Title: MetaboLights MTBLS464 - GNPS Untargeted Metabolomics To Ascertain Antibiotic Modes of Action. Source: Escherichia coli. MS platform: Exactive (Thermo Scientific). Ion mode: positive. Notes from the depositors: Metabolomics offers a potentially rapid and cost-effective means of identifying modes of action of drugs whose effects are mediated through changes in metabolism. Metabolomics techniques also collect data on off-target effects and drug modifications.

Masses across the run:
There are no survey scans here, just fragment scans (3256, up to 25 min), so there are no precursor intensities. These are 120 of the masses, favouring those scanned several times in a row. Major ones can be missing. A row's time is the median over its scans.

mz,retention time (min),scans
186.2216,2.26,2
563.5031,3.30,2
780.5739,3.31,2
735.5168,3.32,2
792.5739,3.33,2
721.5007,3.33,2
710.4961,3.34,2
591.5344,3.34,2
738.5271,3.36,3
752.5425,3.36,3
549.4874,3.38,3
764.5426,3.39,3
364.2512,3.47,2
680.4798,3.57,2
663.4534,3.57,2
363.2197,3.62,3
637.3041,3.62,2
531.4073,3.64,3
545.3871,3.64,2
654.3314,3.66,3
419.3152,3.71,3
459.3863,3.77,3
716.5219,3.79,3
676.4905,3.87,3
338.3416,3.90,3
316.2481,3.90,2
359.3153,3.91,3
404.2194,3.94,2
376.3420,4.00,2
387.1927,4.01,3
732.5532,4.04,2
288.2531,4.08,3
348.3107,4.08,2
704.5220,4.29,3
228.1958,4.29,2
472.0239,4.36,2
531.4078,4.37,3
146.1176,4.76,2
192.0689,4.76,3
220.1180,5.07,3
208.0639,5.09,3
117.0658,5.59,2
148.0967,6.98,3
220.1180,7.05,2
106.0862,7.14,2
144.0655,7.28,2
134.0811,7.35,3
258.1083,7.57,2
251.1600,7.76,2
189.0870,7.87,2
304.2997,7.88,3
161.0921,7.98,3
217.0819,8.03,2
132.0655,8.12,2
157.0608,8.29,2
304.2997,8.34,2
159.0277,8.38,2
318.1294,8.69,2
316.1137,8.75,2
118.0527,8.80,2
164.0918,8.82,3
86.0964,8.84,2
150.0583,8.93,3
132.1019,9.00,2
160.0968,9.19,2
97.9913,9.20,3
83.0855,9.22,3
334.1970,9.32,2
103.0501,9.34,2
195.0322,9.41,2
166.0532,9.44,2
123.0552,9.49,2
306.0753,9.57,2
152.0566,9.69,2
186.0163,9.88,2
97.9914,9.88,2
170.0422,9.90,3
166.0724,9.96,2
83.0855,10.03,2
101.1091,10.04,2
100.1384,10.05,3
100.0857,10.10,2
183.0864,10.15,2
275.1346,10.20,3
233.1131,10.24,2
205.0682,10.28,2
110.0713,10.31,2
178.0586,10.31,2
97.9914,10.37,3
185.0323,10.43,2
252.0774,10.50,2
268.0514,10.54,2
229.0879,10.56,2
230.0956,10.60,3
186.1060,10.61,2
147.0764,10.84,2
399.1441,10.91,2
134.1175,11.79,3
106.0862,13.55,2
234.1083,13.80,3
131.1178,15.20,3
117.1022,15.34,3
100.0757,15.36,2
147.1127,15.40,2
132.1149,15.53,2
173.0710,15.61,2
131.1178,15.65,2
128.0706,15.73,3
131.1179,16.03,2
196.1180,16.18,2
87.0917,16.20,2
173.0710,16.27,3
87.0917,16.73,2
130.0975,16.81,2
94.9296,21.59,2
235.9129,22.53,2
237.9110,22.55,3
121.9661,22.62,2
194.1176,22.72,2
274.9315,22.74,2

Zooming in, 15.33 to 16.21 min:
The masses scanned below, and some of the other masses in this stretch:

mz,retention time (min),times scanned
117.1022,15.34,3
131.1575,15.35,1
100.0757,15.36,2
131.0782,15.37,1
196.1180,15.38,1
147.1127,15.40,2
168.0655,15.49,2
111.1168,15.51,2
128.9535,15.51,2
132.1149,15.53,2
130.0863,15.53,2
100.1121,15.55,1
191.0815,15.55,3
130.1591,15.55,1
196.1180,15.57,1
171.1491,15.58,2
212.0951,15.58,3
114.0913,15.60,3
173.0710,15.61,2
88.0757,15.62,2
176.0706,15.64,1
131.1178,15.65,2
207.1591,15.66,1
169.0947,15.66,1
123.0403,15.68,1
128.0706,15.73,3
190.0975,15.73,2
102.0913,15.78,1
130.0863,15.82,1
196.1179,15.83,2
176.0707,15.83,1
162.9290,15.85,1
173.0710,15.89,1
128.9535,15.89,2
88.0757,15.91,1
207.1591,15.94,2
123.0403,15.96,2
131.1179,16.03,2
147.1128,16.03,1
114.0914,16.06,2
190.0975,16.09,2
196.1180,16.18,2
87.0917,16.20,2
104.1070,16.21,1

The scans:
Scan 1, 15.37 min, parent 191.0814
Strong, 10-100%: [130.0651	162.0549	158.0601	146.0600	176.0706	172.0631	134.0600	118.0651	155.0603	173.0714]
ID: Ion formula C10H11N2O2+; adduct and structure open. (p = 0.98).
Peak assignments: 173.0714 C10H9N2O+ (H2O lost) | 172.0631 C10H8N2O+• | 162.0549 C9H8NO2+ (CH3N lost) | 155.0603 C10H7N2+ (2 H2O lost) | 146.0600 C9H8NO+ (CH3NO lost) | 134.0600 C8H8NO+ (C2H3NO lost) | 130.0651 C9H8N+ (CH3NO2 lost) | 118.0651 C8H8N+ (C2H3NO2 lost)

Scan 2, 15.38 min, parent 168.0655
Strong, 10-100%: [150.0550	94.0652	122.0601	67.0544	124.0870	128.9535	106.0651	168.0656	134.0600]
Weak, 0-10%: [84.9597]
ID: [M+H]+ of C8H9NO3. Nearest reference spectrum Pyridoxal, Cc1ncc(CO)c(C=O)c1O; the fit is partial, so an isomer is as likely.
Peak assignments: 168.0656 C8H10NO3+ precursor | 150.0550 C8H8NO2+ (H2O lost) | 122.0601 C7H8NO+ (CH2O2 lost) | 106.0651 C7H8N+ (CH2O3 lost) | 94.0652 C6H8N+ (C2H2O3 lost) | 67.0544 C5H7+ (C3H3NO3 lost)

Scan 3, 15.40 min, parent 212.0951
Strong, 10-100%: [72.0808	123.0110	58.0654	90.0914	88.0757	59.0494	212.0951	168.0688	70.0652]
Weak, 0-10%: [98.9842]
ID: Ion formula C7H18NO4S+; adduct and structure open. (p = 1.00).
Peak assignments: 212.0951 C7H18NO4S+ precursor | 168.0688 C5H14NO3S+ (C2H4O lost) | 123.0110 C3H7O3S+ (C4H11NO lost) | 90.0914 C4H12NO+ (C3H6O3S lost) | 88.0757 C4H10NO+ (C3H8O3S lost) | 72.0808 C4H10N+ (C3H8O4S lost) | 70.0652 C4H8N+ | 59.0494 C3H7O+ (C4H11NO3S lost) | 58.0654 C3H8N+ (C4H10O4S lost)

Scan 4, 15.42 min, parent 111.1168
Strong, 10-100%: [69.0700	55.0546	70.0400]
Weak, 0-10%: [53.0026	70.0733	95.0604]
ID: Ion formula C8H15+; adduct and structure open. (p = 1.00).
Peak assignments: 69.0700 C5H9+ (C3H6 lost) | 55.0546 C4H7+ (C4H8 lost)

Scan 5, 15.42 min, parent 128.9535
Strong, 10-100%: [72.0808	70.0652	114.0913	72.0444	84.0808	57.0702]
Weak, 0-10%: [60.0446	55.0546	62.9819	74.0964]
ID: No formula scored well. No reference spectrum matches.

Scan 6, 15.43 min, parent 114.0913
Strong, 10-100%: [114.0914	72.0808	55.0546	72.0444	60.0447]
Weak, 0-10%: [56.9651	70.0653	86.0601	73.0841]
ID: Ion formula C6H12NO+; adduct and structure open. (p = 0.99).
Peak assignments: 114.0914 C6H12NO+ precursor | 86.0601 C4H8NO+ (C2H4 lost) | 72.0808 C4H10N+ (C2H2O lost) | 72.0444 C3H6NO+ (C3H6 lost) | 70.0653 C4H8N+ (C2H4O lost) | 60.0447 C2H6NO+ (C4H6 lost) | 55.0546 C4H7+ (C2H5NO lost)

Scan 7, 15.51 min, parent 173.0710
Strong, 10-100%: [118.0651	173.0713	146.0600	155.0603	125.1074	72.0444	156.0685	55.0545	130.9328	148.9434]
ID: Ion formula C10H9N2O+; adduct and structure open. (p = 0.99).
Peak assignments: 173.0713 C10H9N2O+ precursor | 156.0685 C10H8N2+• | 155.0603 C10H7N2+ (H2O lost) | 146.0600 C9H8NO+ (HCN lost) | 118.0651 C8H8N+ (C2HNO lost)

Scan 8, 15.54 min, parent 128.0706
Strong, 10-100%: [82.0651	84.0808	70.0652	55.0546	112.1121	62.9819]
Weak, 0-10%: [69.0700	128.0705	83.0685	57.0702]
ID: Ion formula C6H10NO2+; adduct and structure open. (p = 0.99).
Peak assignments: 128.0705 C6H10NO2+ precursor | 84.0808 C5H10N+ (CO2 lost) | 82.0651 C5H8N+ (CH2O2 lost) | 70.0652 C4H8N+ (C2H2O2 lost) | 69.0700 C5H9+ (CHNO2 lost) | 57.0702 C4H9+ (C2HNO2 lost) | 55.0546 C4H7+ (C2H3NO2 lost)

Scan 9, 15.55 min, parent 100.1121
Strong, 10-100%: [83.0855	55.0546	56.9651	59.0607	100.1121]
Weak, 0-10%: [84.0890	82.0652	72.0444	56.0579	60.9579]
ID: Ion formula C6H14N+; adduct and structure open. (p = 1.00). Likely class: Organonitrogen compounds.
Peak assignments: 100.1121 C6H14N+ precursor | 83.0855 C6H11+ (NH3 lost) | 55.0546 C4H7+ (C2H7N lost)

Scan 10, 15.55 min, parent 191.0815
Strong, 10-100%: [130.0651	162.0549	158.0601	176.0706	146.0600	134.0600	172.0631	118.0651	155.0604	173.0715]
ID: Ion formula C10H11N2O2+; adduct and structure open. (p = 0.98).
Peak assignments: 173.0715 C10H9N2O+ (H2O lost) | 172.0631 C10H8N2O+• | 162.0549 C9H8NO2+ (CH3N lost) | 155.0604 C10H7N2+ (2 H2O lost) | 146.0600 C9H8NO+ (CH3NO lost) | 134.0600 C8H8NO+ (C2H3NO lost) | 130.0651 C9H8N+ (CH3NO2 lost) | 118.0651 C8H8N+ (C2H3NO2 lost)

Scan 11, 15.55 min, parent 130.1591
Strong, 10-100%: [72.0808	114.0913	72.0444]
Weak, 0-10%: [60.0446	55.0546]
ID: Ion formula C8H20N+; adduct and structure open. (p = 1.00).
Peak assignments: 72.0808 C4H10N+ (C4H10 lost) | 55.0546 C4H7+

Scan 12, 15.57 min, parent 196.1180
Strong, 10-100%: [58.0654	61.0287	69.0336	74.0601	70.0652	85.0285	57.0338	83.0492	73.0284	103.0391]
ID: [M+H]+, C7H17NO5, CNCC(O)C(O)C(O)C(O)CO, meglumine [level 2]. (Organic oxygen compounds > Organooxygen compounds).
Peak assignments: 103.0391 C4H7O3+ | 85.0285 C4H5O2+ | 83.0492 C5H7O+ | 74.0601 C3H8NO+ (C4H10O4 lost) | 73.0284 C3H5O2+ | 70.0652 C4H8N+ | 69.0336 C4H5O+ | 61.0287 C2H5O2+ (C5H13NO3 lost) | 58.0654 C3H8N+ (C4H10O5 lost) | 57.0338 C3H5O+

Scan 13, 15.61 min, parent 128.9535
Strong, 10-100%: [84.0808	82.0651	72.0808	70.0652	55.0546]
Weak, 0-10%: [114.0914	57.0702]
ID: No formula scored well. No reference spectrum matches.

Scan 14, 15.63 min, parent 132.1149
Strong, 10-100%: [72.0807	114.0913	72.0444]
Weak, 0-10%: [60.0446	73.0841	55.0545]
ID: By mass alone: 72.0807 C4H10N+, 72.0444 C3H6NO+, 60.0446 C2H6NO+. No formula scored well. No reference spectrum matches.

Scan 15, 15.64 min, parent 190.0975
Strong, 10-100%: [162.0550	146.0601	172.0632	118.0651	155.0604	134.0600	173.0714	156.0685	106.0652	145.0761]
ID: Ion formula probably C10H12N3O+. (p = 0.89).
Peak assignments: 173.0714 C10H9N2O+ (NH3 lost) | 172.0632 C10H8N2O+• | 156.0685 C10H8N2+• | 155.0604 C10H7N2+ (H2O + NH3 lost) | 146.0601 C9H8NO+ (CH4N2 lost) | 145.0761 C9H9N2+ (CH3NO lost) | 134.0600 C8H8NO+ (C2H4N2 lost) | 118.0651 C8H8N+ (C2H4N2O lost) | 106.0652 C7H8N+ (C3H4N2O lost)

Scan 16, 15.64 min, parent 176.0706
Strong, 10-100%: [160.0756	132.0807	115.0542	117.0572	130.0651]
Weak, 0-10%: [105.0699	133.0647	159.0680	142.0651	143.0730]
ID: Ion formula C10H10NO2+; adduct and structure open. (p = 0.99).
Peak assignments: 133.0647 C9H9O+ (HNCO lost) | 132.0807 C9H10N+ (CO2 lost) | 130.0651 C9H8N+ (CH2O2 lost) | 117.0572 C8H7N+• | 115.0542 C9H7+ (CH3NO2 lost) | 105.0699 C8H9+ (C2HNO2 lost)

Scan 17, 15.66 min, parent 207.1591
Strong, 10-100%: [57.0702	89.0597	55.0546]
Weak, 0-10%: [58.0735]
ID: Tentatively Triethylene glycol monobutyl ether, CCCCOCCOCCOCCO (C10H22O4, [M+H]+). (p = 0.58). Likely class: Organooxygen compounds.
Peak assignments: 89.0597 C4H9O2+ (C6H14O2 lost) | 57.0702 C4H9+ (C6H14O4 lost) | 55.0546 C4H7+
Chance of each structure for C10H22O4 [M+H]+: 0.58 Triethylene glycol monobutyl ether, CCCCOCCOCCOCCO | 0.42 not listed

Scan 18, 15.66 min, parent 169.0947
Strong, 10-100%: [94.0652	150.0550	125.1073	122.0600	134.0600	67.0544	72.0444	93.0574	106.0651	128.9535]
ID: By mass alone: 72.0444 C3H6NO+. No formula scored well. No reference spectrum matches.

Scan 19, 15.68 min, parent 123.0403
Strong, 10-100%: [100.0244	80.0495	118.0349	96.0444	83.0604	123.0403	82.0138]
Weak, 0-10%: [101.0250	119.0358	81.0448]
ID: No formula scored well. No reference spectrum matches.

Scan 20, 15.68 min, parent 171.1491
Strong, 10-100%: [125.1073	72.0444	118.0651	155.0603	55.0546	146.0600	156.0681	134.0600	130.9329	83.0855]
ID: Likely formula C9H18N2O ([M+H]+, ion C9H19N2O+). (p = 0.88).
Peak assignments: 125.1073 C7H13N2+ (C2H6O lost) | 83.0855 C6H11+ (C3H8N2O lost) | 72.0444 C3H6NO+ (C6H13N lost) | 55.0546 C4H7+ (C5H12N2O lost)

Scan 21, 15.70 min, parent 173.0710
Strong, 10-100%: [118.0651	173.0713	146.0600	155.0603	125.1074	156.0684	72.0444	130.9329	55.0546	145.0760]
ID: Ion formula C10H9N2O+; adduct and structure open. (p = 0.99).
Peak assignments: 173.0713 C10H9N2O+ precursor | 156.0684 C10H8N2+• | 155.0603 C10H7N2+ (H2O lost) | 146.0600 C9H8NO+ (HCN lost) | 145.0760 C9H9N2+ (CO lost) | 118.0651 C8H8N+ (C2HNO lost)

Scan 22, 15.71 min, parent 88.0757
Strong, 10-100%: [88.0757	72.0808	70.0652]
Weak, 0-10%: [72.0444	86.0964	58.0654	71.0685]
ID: Ion formula C4H10NO+; adduct and structure open. Possibly formed in the source.

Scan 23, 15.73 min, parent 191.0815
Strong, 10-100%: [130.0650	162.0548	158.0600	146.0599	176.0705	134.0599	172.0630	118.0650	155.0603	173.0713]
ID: Ion formula C10H11N2O2+; adduct and structure open. (p = 0.98).
Peak assignments: 173.0713 C10H9N2O+ (H2O lost) | 172.0630 C10H8N2O+• | 162.0548 C9H8NO2+ (CH3N lost) | 155.0603 C10H7N2+ (2 H2O lost) | 146.0599 C9H8NO+ (CH3NO lost) | 134.0599 C8H8NO+ (C2H3NO lost) | 130.0650 C9H8N+ (CH3NO2 lost) | 118.0650 C8H8N+ (C2H3NO2 lost)

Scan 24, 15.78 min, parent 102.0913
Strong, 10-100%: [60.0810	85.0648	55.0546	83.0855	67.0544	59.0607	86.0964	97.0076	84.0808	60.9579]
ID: Ion formula C5H12NO+; adduct and structure open. (p = 1.00).
Peak assignments: 85.0648 C5H9O+ (NH3 lost) | 84.0808 C5H10N+ (H2O lost) | 67.0544 C5H7+ (H2O + NH3 lost) | 60.0810 C3H10N+ (C2H2O lost) | 55.0546 C4H7+ (CH5NO lost)

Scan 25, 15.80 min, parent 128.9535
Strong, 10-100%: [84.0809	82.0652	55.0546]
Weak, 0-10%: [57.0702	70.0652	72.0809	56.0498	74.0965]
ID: No formula scored well. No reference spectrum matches.

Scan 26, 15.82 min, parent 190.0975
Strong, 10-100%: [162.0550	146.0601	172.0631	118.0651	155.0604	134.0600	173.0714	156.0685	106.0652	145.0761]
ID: Ion formula probably C10H12N3O+. (p = 0.89).
Peak assignments: 173.0714 C10H9N2O+ (NH3 lost) | 172.0631 C10H8N2O+• | 156.0685 C10H8N2+• | 155.0604 C10H7N2+ (H2O + NH3 lost) | 146.0601 C9H8NO+ (CH4N2 lost) | 145.0761 C9H9N2+ (CH3NO lost) | 134.0600 C8H8NO+ (C2H4N2 lost) | 118.0651 C8H8N+ (C2H4N2O lost) | 106.0652 C7H8N+ (C3H4N2O lost)

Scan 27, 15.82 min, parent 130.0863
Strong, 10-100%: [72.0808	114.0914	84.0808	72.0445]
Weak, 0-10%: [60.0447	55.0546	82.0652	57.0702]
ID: Likely formula C6H11NO2 ([M+H]+, ion C6H12NO2+). (p = 0.93). Likely class: Carboxylic acids and derivatives.
Peak assignments: 84.0808 C5H10N+ (CH2O2 lost) | 82.0652 C5H8N+ (CH4O2 lost) | 72.0808 C4H10N+ (C2H2O2 lost) | 72.0445 C3H6NO+ (C3H6O lost) | 60.0447 C2H6NO+ (C4H6O lost) | 57.0702 C4H9+ (C2H3NO2 lost) | 55.0546 C4H7+ (C2H5NO2 lost)
Chance of each structure for C6H11NO2 [M+H]+: 0.16 Pipecolic acid, O=C(O)C1CCCCN1 | 0.04 2-iminohexanoic acid, CCCCC(=N)C(=O)O | 0.80 not listed

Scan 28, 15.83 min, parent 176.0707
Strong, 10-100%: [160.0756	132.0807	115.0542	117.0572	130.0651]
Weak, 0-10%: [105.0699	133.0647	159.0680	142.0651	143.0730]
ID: Ion formula C10H10NO2+; adduct and structure open. (p = 0.99).
Peak assignments: 133.0647 C9H9O+ (HNCO lost) | 132.0807 C9H10N+ (CO2 lost) | 130.0651 C9H8N+ (CH2O2 lost) | 117.0572 C8H7N+• | 115.0542 C9H7+ (CH3NO2 lost) | 105.0699 C8H9+ (C2HNO2 lost)

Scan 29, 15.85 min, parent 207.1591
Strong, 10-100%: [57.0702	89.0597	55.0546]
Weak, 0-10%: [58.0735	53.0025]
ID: Tentatively Triethylene glycol monobutyl ether, CCCCOCCOCCOCCO (C10H22O4, [M+H]+). (p = 0.57). Likely class: Organooxygen compounds.
Peak assignments: 89.0597 C4H9O2+ (C6H14O2 lost) | 57.0702 C4H9+ (C6H14O4 lost) | 55.0546 C4H7+ | 53.0025 C3HO+
Chance of each structure for C10H22O4 [M+H]+: 0.57 Triethylene glycol monobutyl ether, CCCCOCCOCCOCCO | 0.43 not listed

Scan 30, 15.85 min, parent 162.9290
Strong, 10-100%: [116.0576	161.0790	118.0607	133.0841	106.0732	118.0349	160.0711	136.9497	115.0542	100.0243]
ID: No formula scored well. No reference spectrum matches.

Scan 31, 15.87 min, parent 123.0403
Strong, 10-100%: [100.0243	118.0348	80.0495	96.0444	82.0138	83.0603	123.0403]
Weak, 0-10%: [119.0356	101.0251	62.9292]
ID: No formula scored well. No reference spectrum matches.

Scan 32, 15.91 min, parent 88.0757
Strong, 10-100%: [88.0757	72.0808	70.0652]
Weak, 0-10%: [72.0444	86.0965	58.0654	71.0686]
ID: Ion formula C4H10NO+; adduct and structure open. Possibly formed in the source. (p = 0.96).
Peak assignments: 88.0757 C4H10NO+ precursor | 72.0444 C3H6NO+ (CH4 lost) | 70.0652 C4H8N+ (H2O lost) | 58.0654 C3H8N+ (CH2O lost)

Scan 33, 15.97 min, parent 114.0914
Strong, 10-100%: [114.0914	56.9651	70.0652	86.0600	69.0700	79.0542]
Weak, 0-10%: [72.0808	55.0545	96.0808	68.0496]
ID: Ion formula C6H12NO+; adduct and structure open. (p = 1.00).
Peak assignments: 114.0914 C6H12NO+ precursor | 96.0808 C6H10N+ (H2O lost) | 86.0600 C4H8NO+ (C2H4 lost) | 79.0542 C6H7+ (H2O + NH3 lost) | 72.0808 C4H10N+ (C2H2O lost) | 70.0652 C4H8N+ (C2H4O lost) | 69.0700 C5H9+ (CH3NO lost) | 68.0496 C4H6N+ (C2H6O lost) | 55.0545 C4H7+ (C2H5NO lost)
Chance of each structure for C6H13NO2 [M+H-H2O]+: 0.12 Aminocaproic acid, NCCCCCC(=O)O | 0.03 5-amino-3-methylpentanoic acid, CC(CCN)CC(=O)O | 0.85 not listed

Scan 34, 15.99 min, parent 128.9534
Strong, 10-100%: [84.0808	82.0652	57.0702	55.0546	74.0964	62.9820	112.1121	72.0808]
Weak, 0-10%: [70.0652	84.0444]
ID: No formula scored well. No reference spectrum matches.

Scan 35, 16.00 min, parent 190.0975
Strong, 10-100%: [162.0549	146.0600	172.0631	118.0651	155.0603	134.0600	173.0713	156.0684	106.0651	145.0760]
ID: Ion formula probably C10H12N3O+. (p = 0.89).
Peak assignments: 173.0713 C10H9N2O+ (NH3 lost) | 172.0631 C10H8N2O+• | 156.0684 C10H8N2+• | 155.0603 C10H7N2+ (H2O + NH3 lost) | 146.0600 C9H8NO+ (CH4N2 lost) | 145.0760 C9H9N2+ (CH3NO lost) | 134.0600 C8H8NO+ (C2H4N2 lost) | 118.0651 C8H8N+ (C2H4N2O lost) | 106.0651 C7H8N+ (C3H4N2O lost)

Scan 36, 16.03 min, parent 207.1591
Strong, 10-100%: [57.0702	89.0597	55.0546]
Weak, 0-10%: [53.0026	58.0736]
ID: Tentatively Triethylene glycol monobutyl ether, CCCCOCCOCCOCCO (C10H22O4, [M+H]+). (p = 0.58).
Peak assignments: 89.0597 C4H9O2+ (C6H14O2 lost) | 57.0702 C4H9+ (C6H14O4 lost) | 55.0546 C4H7+ | 53.0026 C3HO+
Chance of each structure for C10H22O4 [M+H]+: 0.58 Triethylene glycol monobutyl ether, CCCCOCCOCCOCCO | 0.42 not listed

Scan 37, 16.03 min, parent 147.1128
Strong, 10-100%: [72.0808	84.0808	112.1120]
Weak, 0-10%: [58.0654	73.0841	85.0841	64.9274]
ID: Ion formula C6H15N2O2+; adduct and structure open. (p = 1.00).
Peak assignments: 84.0808 C5H10N+ (CH5NO2 lost) | 72.0808 C4H10N+ (C2H5NO2 lost) | 58.0654 C3H8N+ (C3H7NO2 lost)

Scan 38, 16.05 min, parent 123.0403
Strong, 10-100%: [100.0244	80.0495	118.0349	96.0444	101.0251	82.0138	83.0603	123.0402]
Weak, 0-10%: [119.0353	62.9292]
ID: No formula scored well. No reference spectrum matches.

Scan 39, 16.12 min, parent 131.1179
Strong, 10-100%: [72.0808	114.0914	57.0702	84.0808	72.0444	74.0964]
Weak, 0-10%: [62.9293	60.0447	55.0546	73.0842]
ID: [M+H]+ of C6H14N2O. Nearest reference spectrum N-acetylputrescine, CC(=O)NCCCCN; the fit is partial, so an isomer is as likely.
Peak assignments: 114.0914 C6H12NO+ (NH3 lost) | 72.0808 C4H10N+ (C2H5NO lost) | 72.0444 C3H6NO+ (C3H9N lost) | 60.0447 C2H6NO+ (C4H9N lost) | 55.0546 C4H7+ (C2H8N2O lost)

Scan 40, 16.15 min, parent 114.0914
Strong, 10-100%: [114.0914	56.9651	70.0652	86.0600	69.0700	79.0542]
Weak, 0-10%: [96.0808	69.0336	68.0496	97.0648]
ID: Ion formula C6H12NO+; adduct and structure open. (p = 1.00).
Peak assignments: 114.0914 C6H12NO+ precursor | 97.0648 C6H9O+ (NH3 lost) | 96.0808 C6H10N+ (H2O lost) | 86.0600 C4H8NO+ (C2H4 lost) | 79.0542 C6H7+ (H2O + NH3 lost) | 70.0652 C4H8N+ (C2H4O lost) | 69.0700 C5H9+ (CH3NO lost) | 69.0336 C4H5O+ (C2H7N lost) | 68.0496 C4H6N+ (C2H6O lost)
Chance of each structure for C6H13NO2 [M+H-H2O]+: 0.12 Aminocaproic acid, NCCCCCC(=O)O | 0.03 5-amino-3-methylpentanoic acid, CC(CCN)CC(=O)O | 0.85 not listed

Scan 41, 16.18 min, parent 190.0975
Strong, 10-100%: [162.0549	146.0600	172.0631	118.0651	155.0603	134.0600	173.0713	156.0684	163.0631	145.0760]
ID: Ion formula probably C10H12N3O+. (p = 0.89).
Peak assignments: 173.0713 C10H9N2O+ (NH3 lost) | 172.0631 C10H8N2O+• | 156.0684 C10H8N2+• | 155.0603 C10H7N2+ (H2O + NH3 lost) | 146.0600 C9H8NO+ (CH4N2 lost) | 145.0760 C9H9N2+ (CH3NO lost) | 134.0600 C8H8NO+ (C2H4N2 lost) | 118.0651 C8H8N+ (C2H4N2O lost)

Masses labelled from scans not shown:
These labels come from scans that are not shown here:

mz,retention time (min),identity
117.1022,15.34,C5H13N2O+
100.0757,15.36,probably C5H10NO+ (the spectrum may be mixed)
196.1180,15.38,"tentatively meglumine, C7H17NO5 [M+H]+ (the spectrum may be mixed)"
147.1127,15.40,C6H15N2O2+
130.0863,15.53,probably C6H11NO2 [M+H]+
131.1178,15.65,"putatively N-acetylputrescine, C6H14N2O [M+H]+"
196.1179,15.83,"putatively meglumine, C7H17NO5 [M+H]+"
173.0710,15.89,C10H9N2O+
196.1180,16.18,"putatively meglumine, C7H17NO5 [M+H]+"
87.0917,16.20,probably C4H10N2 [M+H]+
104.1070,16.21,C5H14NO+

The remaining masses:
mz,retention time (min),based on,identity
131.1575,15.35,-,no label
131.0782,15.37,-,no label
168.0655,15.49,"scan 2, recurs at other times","tentatively Pyridoxal or an isomer, C8H9NO3 [M+H]+ (perhaps background, or a peak's tail)"
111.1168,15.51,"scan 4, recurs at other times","C8H15+ (perhaps background, or a peak's tail)"
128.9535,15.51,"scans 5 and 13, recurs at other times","no label (perhaps background, or a peak's tail)"
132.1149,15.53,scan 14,no label
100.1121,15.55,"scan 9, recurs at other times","C6H14N+ (perhaps background, or a peak's tail)"
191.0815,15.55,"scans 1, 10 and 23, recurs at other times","C10H11N2O2+ (perhaps background, or a peak's tail)"
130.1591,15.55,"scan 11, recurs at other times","C8H20N+ (perhaps background, or a peak's tail)"
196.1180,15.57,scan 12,"putatively meglumine, C7H17NO5 [M+H]+"
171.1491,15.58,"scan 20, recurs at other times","probably C9H18N2O [M+H]+ (perhaps background, or a peak's tail)"
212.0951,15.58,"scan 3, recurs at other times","C7H18NO4S+ (perhaps background, or a peak's tail)"
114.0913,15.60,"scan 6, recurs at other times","C6H12NO+ (perhaps background, or a peak's tail)"
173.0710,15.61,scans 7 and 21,C10H9N2O+
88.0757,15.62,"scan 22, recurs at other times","probably C4H10NO+ (perhaps background, or a peak's tail)"
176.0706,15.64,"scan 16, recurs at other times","C10H10NO2+ (perhaps background, or a peak's tail)"
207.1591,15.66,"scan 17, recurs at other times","tentatively Triethylene glycol monobutyl ether, C10H22O4 [M+H]+, usually a lab contaminant (perhaps background, or a peak's tail)"
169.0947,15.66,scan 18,no label
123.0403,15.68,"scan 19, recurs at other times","no label (perhaps background, or a peak's tail)"
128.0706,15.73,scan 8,C6H10NO2+
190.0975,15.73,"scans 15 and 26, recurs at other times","tentatively C10H12N3O+ (perhaps background, or a peak's tail)"
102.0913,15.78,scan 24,C5H12NO+
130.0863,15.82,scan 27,probably C6H11NO2 [M+H]+
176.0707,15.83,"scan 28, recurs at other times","C10H10NO2+ (perhaps background, or a peak's tail)"
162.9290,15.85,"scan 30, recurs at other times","no label (perhaps background, or a peak's tail)"
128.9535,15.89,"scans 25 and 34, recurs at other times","no label (perhaps background, or a peak's tail)"
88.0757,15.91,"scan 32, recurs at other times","C4H10NO+ (perhaps background, or a peak's tail)"
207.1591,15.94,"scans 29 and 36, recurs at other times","tentatively Triethylene glycol monobutyl ether, C10H22O4 [M+H]+, usually a lab contaminant (perhaps background, or a peak's tail)"
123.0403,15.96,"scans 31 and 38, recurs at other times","no label (perhaps background, or a peak's tail)"
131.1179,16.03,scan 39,"tentatively N-acetylputrescine or an isomer, C6H14N2O [M+H]+"
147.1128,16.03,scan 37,C6H15N2O2+
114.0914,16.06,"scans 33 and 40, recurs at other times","C6H12NO+ (perhaps background, or a peak's tail)"
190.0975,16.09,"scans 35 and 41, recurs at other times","tentatively C10H12N3O+ (perhaps background, or a peak's tail)"